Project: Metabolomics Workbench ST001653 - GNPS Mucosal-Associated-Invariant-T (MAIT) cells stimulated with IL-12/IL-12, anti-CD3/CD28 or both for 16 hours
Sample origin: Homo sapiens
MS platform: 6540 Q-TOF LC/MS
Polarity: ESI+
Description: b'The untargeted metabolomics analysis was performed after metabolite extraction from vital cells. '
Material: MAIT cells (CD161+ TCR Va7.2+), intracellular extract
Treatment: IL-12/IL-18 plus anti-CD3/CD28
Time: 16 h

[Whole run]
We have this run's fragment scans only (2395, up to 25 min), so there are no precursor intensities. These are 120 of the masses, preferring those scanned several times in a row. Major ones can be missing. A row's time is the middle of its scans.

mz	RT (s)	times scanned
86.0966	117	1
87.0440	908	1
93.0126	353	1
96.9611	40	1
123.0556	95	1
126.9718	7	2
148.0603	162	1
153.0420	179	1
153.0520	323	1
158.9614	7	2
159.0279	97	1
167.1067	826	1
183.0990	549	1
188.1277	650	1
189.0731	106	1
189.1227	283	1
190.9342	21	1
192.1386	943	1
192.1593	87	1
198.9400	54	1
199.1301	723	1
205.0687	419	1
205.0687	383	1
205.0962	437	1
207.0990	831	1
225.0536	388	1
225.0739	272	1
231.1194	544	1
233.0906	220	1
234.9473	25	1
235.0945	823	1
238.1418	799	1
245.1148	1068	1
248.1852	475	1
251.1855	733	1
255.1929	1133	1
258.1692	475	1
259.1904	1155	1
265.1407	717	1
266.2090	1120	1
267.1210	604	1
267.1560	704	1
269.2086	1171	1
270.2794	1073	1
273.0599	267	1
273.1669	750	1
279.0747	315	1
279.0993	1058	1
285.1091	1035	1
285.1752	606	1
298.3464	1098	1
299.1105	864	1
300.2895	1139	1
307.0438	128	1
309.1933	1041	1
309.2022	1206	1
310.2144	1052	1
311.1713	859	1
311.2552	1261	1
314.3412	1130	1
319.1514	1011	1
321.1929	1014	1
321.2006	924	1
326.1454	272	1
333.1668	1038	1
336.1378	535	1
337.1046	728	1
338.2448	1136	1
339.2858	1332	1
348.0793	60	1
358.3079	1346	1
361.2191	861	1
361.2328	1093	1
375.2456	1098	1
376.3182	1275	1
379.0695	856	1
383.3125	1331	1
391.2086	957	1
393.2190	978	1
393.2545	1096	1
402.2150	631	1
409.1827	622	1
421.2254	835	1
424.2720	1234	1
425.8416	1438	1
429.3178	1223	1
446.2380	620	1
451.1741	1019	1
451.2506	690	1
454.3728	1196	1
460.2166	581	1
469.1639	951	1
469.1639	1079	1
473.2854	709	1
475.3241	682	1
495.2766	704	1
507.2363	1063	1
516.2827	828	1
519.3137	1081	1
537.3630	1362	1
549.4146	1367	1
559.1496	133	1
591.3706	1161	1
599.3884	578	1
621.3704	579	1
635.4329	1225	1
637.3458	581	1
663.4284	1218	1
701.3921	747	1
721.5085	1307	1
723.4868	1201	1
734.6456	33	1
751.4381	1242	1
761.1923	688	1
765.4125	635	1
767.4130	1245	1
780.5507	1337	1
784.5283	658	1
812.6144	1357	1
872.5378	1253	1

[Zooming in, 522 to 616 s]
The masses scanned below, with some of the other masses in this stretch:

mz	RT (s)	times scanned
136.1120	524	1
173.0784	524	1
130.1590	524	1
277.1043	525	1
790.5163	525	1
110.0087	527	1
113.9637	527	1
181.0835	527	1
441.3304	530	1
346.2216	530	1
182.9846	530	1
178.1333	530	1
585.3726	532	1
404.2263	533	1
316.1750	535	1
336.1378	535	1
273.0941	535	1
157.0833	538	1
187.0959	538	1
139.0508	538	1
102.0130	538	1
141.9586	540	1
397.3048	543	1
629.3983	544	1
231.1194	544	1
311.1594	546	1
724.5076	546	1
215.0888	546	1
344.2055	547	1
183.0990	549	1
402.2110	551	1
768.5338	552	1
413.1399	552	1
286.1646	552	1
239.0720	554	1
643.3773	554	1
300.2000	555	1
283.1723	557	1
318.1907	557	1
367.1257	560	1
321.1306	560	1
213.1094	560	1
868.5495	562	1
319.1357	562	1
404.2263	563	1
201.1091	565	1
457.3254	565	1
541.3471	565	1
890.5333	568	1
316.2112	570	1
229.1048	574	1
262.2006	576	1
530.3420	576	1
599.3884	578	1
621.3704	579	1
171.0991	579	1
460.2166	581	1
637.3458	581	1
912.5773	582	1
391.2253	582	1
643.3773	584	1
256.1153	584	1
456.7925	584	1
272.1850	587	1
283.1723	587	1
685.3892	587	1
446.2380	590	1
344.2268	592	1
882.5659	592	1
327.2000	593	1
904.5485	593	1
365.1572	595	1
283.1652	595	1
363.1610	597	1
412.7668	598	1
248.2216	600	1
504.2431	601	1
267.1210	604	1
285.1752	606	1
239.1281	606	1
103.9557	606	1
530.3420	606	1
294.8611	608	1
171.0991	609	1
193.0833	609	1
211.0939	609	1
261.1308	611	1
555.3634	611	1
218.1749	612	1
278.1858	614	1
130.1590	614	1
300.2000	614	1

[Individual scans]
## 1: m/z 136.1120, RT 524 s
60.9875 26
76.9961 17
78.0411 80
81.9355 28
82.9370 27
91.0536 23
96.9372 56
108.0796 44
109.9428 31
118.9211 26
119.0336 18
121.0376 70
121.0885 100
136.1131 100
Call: Composition C9H14N+; not identified further. Much of the strong signal is not assigned to this ion.

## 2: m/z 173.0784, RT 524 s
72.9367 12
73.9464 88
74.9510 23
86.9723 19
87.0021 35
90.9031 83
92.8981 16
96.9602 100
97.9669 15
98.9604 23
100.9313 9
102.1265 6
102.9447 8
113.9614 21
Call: Likely inorganic or metal-containing ion. A better scan would help confirm this. Confidence 0.78.

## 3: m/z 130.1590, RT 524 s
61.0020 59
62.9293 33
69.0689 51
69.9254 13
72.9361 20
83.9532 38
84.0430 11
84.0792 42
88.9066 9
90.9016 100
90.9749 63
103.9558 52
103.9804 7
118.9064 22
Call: Best ion formula, uncertain: C8H20N+. Much of the strong signal is not assigned to this ion.

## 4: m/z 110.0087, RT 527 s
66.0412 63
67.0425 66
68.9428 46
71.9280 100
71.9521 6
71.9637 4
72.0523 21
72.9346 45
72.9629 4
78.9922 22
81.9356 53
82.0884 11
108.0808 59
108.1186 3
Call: Likely inorganic or metal-containing ion. A better scan would help confirm this. Confidence 0.78.

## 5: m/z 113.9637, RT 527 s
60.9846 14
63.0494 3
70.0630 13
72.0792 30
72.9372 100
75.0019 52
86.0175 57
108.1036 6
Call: Likely inorganic or metal-containing ion. Confidence 0.80.

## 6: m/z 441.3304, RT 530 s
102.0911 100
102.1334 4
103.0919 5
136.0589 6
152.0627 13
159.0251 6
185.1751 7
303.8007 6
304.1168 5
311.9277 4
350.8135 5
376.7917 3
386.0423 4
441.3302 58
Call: Best ion formula, uncertain: C24H45N2O5+. A better scan would help confirm this. Confidence 0.77.
Annotated peaks: 102.0911 C5H12NO+ | 152.0627 C12H8+• | 441.3302 precursor

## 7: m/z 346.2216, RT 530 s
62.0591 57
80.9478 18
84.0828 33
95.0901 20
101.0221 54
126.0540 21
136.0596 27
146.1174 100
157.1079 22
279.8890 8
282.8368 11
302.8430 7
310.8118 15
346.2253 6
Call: Small ions: 157.1079 C6H13N4O+, 62.0591 C2H8NO+.

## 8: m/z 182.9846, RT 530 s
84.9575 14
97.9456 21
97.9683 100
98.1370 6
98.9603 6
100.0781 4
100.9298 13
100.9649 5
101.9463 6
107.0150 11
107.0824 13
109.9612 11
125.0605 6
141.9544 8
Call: Likely inorganic or metal-containing ion. A better scan would help confirm this. Confidence 0.78.

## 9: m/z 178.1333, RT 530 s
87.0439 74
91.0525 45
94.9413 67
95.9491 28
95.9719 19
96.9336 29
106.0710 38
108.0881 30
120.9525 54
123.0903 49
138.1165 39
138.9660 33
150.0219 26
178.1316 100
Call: Unknown.

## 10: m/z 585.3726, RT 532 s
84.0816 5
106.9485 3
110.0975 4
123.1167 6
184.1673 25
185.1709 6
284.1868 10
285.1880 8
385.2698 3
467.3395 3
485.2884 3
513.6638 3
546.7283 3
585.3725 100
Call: Small ions: 123.1167 C9H15+, 84.0816 C5H10N+.

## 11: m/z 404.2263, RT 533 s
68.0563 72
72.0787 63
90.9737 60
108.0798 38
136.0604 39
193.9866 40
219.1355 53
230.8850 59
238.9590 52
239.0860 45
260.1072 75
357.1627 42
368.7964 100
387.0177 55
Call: Small ions: 108.0798 C7H10N+.

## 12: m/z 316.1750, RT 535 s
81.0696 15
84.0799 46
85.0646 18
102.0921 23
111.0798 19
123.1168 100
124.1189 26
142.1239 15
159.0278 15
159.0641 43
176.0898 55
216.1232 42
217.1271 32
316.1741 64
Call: Best ion formula, uncertain: C15H26NO6+. A better scan would help confirm this. Confidence 0.80.
Annotated peaks: 81.0696 C6H9+ | 84.0799 C5H10N+ | 85.0646 C5H9O+ | 102.0921 C5H12NO+ | 111.0798 C7H11O+ | 123.1168 C9H15+ loss of C6H11NO6 | 159.0278 C6H7O5+ loss of C9H19NO | 216.1232 C10H18NO4+ loss of C5H8O2 | 316.1741 precursor

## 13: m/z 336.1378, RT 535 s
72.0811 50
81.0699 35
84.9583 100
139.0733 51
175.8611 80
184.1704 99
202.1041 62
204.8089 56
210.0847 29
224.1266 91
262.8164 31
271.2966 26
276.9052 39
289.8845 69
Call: Small ions: 81.0699 C6H9+, 72.0811 C4H10N+.

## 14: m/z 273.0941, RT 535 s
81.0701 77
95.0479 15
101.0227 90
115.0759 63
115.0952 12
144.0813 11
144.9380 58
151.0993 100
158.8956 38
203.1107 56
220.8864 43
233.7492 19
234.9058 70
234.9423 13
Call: Small ions: 115.0759 C6H11O2+, 101.0227 C4H5O3+, 81.0701 C6H9+.

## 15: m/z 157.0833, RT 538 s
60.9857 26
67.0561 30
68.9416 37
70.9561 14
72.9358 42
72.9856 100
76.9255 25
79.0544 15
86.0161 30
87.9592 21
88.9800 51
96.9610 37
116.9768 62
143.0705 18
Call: Likely inorganic or metal-containing ion. A better scan would help confirm this. Confidence 0.78.

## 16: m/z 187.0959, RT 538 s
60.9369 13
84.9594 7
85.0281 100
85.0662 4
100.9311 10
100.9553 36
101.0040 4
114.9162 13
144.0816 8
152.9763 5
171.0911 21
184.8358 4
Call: Best ion formula, uncertain: C9H15O4+. Confidence 0.67.
Annotated peaks: 85.0281 C4H5O2+ loss of C5H10O2

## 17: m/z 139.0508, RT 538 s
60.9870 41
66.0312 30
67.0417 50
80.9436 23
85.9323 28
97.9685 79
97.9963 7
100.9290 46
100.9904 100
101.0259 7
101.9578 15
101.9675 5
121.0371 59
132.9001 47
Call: Best ion formula, uncertain: C6H7N2O2+. A better scan would help confirm this. Much of the strong signal is not assigned to this ion.

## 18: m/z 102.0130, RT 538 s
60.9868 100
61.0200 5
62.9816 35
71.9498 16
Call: Likely inorganic or metal-containing ion. A better scan would help confirm this. Confidence 0.77.

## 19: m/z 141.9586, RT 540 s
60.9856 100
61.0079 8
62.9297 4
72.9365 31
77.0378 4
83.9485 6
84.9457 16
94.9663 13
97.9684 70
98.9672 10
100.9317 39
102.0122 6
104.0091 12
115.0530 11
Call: Likely inorganic or metal-containing ion. Confidence 0.80.

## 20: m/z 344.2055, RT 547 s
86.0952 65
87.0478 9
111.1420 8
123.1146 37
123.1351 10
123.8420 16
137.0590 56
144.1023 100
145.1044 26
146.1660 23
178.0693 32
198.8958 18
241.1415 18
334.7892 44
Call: Small ions: 146.1660 C7H20N3+, 144.1023 C7H14NO2+.

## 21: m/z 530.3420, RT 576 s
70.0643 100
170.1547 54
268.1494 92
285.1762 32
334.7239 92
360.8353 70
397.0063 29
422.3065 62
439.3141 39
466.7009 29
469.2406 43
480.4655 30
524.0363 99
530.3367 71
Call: Small ions: 170.1547 C10H20NO+, 70.0643 C4H8N+.

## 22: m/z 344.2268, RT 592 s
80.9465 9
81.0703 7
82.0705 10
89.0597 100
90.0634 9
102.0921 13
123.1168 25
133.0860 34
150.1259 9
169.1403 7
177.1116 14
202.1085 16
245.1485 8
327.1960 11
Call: [M+NH4]+ of C14H30O8: heptaethylene glycol, OCCOCCOCCOCCOCCOCCOCCO. Confidence 1.00. Class: Organooxygen compounds.
Annotated peaks: 81.0703 C6H9+ | 89.0597 C4H9O2+ | 123.1168 C9H15+ | 133.0860 C6H13O3+ | 177.1116 C8H17O4+
Possible structures for C14H30O8 [M+NH4]+ (probability): 100% heptaethylene glycol, OCCOCCOCCOCCOCCOCCOCCO | 0% none of these

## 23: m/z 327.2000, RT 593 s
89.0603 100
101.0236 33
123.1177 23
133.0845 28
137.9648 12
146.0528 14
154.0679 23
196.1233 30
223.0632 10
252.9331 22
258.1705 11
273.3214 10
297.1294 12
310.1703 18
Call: Comes out with scan 22, and together they fit one molecule, C14H30O8, as [M+NH4]+ there and [M+H]+ here. Likely heptaethylene glycol, OCCOCCOCCOCCOCCOCCOCCO (C14H30O8, [M+H]+).

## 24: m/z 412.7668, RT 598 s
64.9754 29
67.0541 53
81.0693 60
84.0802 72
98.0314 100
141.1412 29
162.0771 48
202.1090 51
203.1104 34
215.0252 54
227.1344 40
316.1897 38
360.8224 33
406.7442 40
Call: Small ions: 84.0802 C5H10N+, 81.0693 C6H9+, 67.0541 C5H7+.

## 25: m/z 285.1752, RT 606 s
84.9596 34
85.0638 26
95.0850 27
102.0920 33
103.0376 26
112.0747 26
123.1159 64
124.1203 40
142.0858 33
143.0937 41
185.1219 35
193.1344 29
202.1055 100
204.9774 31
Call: Small ions: 102.0920 C5H12NO+.

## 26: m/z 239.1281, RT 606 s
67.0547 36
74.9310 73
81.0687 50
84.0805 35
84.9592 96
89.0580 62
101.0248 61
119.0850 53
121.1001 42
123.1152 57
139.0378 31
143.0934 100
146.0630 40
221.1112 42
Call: Small ions: 119.0850 C9H11+, 84.0805 C5H10N+, 67.0547 C5H7+.

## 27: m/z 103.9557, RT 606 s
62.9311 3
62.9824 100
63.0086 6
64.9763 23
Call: Likely inorganic or metal-containing ion. Confidence 0.80.

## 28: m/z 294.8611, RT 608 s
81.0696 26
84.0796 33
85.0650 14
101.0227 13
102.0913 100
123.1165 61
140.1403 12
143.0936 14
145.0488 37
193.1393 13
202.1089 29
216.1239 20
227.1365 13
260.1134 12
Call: Small ions: 85.0650 C5H9O+, 81.0696 C6H9+.

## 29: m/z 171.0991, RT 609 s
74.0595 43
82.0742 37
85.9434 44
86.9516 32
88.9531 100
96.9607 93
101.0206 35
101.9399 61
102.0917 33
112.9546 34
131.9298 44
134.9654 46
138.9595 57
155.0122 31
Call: Small ions: 102.0917 C5H12NO+.

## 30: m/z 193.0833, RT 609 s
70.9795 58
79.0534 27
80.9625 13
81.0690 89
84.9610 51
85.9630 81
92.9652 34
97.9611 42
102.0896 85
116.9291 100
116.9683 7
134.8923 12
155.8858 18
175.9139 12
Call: Small ions: 81.0690 C6H9+, 79.0534 C6H7+.

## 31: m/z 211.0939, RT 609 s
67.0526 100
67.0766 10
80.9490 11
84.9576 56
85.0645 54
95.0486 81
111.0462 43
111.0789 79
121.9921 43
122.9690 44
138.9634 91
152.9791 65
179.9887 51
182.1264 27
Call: Best ion formula, uncertain: C9H16NaO4+. Much of the strong signal is not assigned to this ion.

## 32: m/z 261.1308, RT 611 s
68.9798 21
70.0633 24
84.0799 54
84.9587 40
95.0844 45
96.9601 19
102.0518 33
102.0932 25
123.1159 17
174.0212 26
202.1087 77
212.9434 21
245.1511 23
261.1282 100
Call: Small ions: 123.1159 C9H15+, 84.0799 C5H10N+.

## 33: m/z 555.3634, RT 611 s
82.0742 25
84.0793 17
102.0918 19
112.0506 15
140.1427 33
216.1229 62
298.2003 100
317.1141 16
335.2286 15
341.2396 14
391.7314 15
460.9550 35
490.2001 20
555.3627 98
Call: Small ions: 140.1427 C9H18N+, 102.0918 C5H12NO+.

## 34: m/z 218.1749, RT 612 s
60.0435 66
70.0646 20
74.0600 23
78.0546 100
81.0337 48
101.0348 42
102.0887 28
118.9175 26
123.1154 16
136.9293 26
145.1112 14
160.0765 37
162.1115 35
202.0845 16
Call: Ion C11H24NO3+, likely [M+H]+ of C11H23NO3; structure open. Confidence 0.83.
Annotated peaks: 60.0435 C2H6NO+ loss of C9H18O2 | 70.0646 C4H8N+ loss of C7H16O3 | 74.0600 C3H8NO+ loss of C8H16O2 | 78.0546 C2H8NO2+ loss of C9H16O | 81.0337 C5H5O+ | 162.1115 C7H16NO3+ loss of C4H8

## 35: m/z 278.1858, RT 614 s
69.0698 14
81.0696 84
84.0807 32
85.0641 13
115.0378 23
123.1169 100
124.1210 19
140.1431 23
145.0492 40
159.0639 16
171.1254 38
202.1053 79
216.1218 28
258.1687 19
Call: Small ions: 140.1431 C9H18N+, 123.1169 C9H15+, 84.0807 C5H10N+, 81.0696 C6H9+, 69.0698 C5H9+.

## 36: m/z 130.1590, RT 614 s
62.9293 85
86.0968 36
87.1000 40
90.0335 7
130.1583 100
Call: Composition C8H20N+; not identified further.

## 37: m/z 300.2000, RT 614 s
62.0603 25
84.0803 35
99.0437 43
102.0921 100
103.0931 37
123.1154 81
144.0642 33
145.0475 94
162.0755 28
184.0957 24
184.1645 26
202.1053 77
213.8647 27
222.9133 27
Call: Small ions: 102.0921 C5H12NO+, 84.0803 C5H10N+, 62.0603 C2H8NO+.

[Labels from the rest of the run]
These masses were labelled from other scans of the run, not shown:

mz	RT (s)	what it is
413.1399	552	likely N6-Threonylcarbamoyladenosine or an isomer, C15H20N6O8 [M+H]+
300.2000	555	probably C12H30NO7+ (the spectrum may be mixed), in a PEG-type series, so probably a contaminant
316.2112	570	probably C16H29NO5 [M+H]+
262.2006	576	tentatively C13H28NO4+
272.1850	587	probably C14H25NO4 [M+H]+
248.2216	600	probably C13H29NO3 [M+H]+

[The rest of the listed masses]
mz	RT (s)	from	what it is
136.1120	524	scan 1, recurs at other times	probably C9H14N+ (the spectrum may be mixed) (perhaps background, or a peak's tail)
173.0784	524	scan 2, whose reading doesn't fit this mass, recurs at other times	unknown (perhaps background, or a peak's tail)
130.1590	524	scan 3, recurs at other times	tentatively C8H20N+ (the spectrum may be mixed) (perhaps background, or a peak's tail)
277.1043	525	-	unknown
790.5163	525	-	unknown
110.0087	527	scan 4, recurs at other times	probably an inorganic or metal-containing ion (perhaps background, or a peak's tail)
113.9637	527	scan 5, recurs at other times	probably an inorganic or metal-containing ion (perhaps background, or a peak's tail)
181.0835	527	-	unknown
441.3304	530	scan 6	tentatively C24H45N2O5+
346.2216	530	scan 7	unknown
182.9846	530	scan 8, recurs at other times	probably an inorganic or metal-containing ion (perhaps background, or a peak's tail)
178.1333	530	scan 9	unknown
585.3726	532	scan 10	unknown
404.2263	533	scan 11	unknown
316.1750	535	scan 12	tentatively C15H26NO6+
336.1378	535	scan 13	unknown
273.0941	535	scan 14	unknown
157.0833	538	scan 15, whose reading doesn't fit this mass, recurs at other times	unknown (perhaps background, or a peak's tail)
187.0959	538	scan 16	tentatively C9H15O4+
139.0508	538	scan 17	tentatively C6H7N2O2+ (the spectrum may be mixed)
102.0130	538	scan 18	probably an inorganic or metal-containing ion
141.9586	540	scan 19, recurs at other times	probably an inorganic or metal-containing ion (perhaps background, or a peak's tail)
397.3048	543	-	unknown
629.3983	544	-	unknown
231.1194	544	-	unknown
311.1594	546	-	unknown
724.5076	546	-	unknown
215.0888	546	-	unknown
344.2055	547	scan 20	unknown
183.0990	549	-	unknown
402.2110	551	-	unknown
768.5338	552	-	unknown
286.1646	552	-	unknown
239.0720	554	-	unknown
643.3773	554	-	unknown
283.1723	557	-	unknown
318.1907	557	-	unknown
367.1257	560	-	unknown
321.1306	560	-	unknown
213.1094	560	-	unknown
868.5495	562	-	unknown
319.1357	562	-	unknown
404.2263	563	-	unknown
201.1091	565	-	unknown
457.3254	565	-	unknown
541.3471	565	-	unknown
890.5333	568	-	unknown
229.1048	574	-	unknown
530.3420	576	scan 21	unknown
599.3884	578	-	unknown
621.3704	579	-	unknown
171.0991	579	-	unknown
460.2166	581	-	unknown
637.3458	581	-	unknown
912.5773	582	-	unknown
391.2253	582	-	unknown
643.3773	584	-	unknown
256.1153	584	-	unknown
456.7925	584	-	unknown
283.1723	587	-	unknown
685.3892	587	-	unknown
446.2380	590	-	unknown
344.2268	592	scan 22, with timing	probably [M+NH4]+ of the molecule that gives 327.2000 (likely heptaethylene glycol), usually a lab contaminant
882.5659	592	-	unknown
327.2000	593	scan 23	likely heptaethylene glycol, C14H30O8 [M+H]+, usually a lab contaminant
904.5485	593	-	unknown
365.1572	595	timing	probably [M+K]+ of the molecule that gives 327.2000 (likely heptaethylene glycol), usually a lab contaminant
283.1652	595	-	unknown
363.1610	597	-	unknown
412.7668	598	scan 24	unknown
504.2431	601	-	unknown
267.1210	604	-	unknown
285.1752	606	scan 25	unknown
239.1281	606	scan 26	unknown
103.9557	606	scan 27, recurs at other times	probably an inorganic or metal-containing ion (perhaps background, or a peak's tail)
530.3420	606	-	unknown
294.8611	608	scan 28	unknown
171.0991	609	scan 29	unknown
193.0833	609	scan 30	unknown
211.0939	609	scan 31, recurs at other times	tentatively C9H16NaO4+ (the spectrum may be mixed) (perhaps background, or a peak's tail)
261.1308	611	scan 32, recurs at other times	unknown (perhaps background, or a peak's tail)
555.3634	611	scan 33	unknown
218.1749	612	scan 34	probably C11H23NO3 [M+H]+
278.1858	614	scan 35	unknown
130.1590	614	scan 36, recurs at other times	probably C8H20N+ (perhaps background, or a peak's tail)
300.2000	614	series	probably a PEG-type polymer or detergent, one of a series with steps of C2H4O

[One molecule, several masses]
- At 593 s, 3 masses probably come from one molecule, likely heptaethylene glycol (C14H30O8), usually a lab contaminant: 327.2000 [M+H]+, 344.2268 [M+NH4]+ and 365.1572 [M+K]+.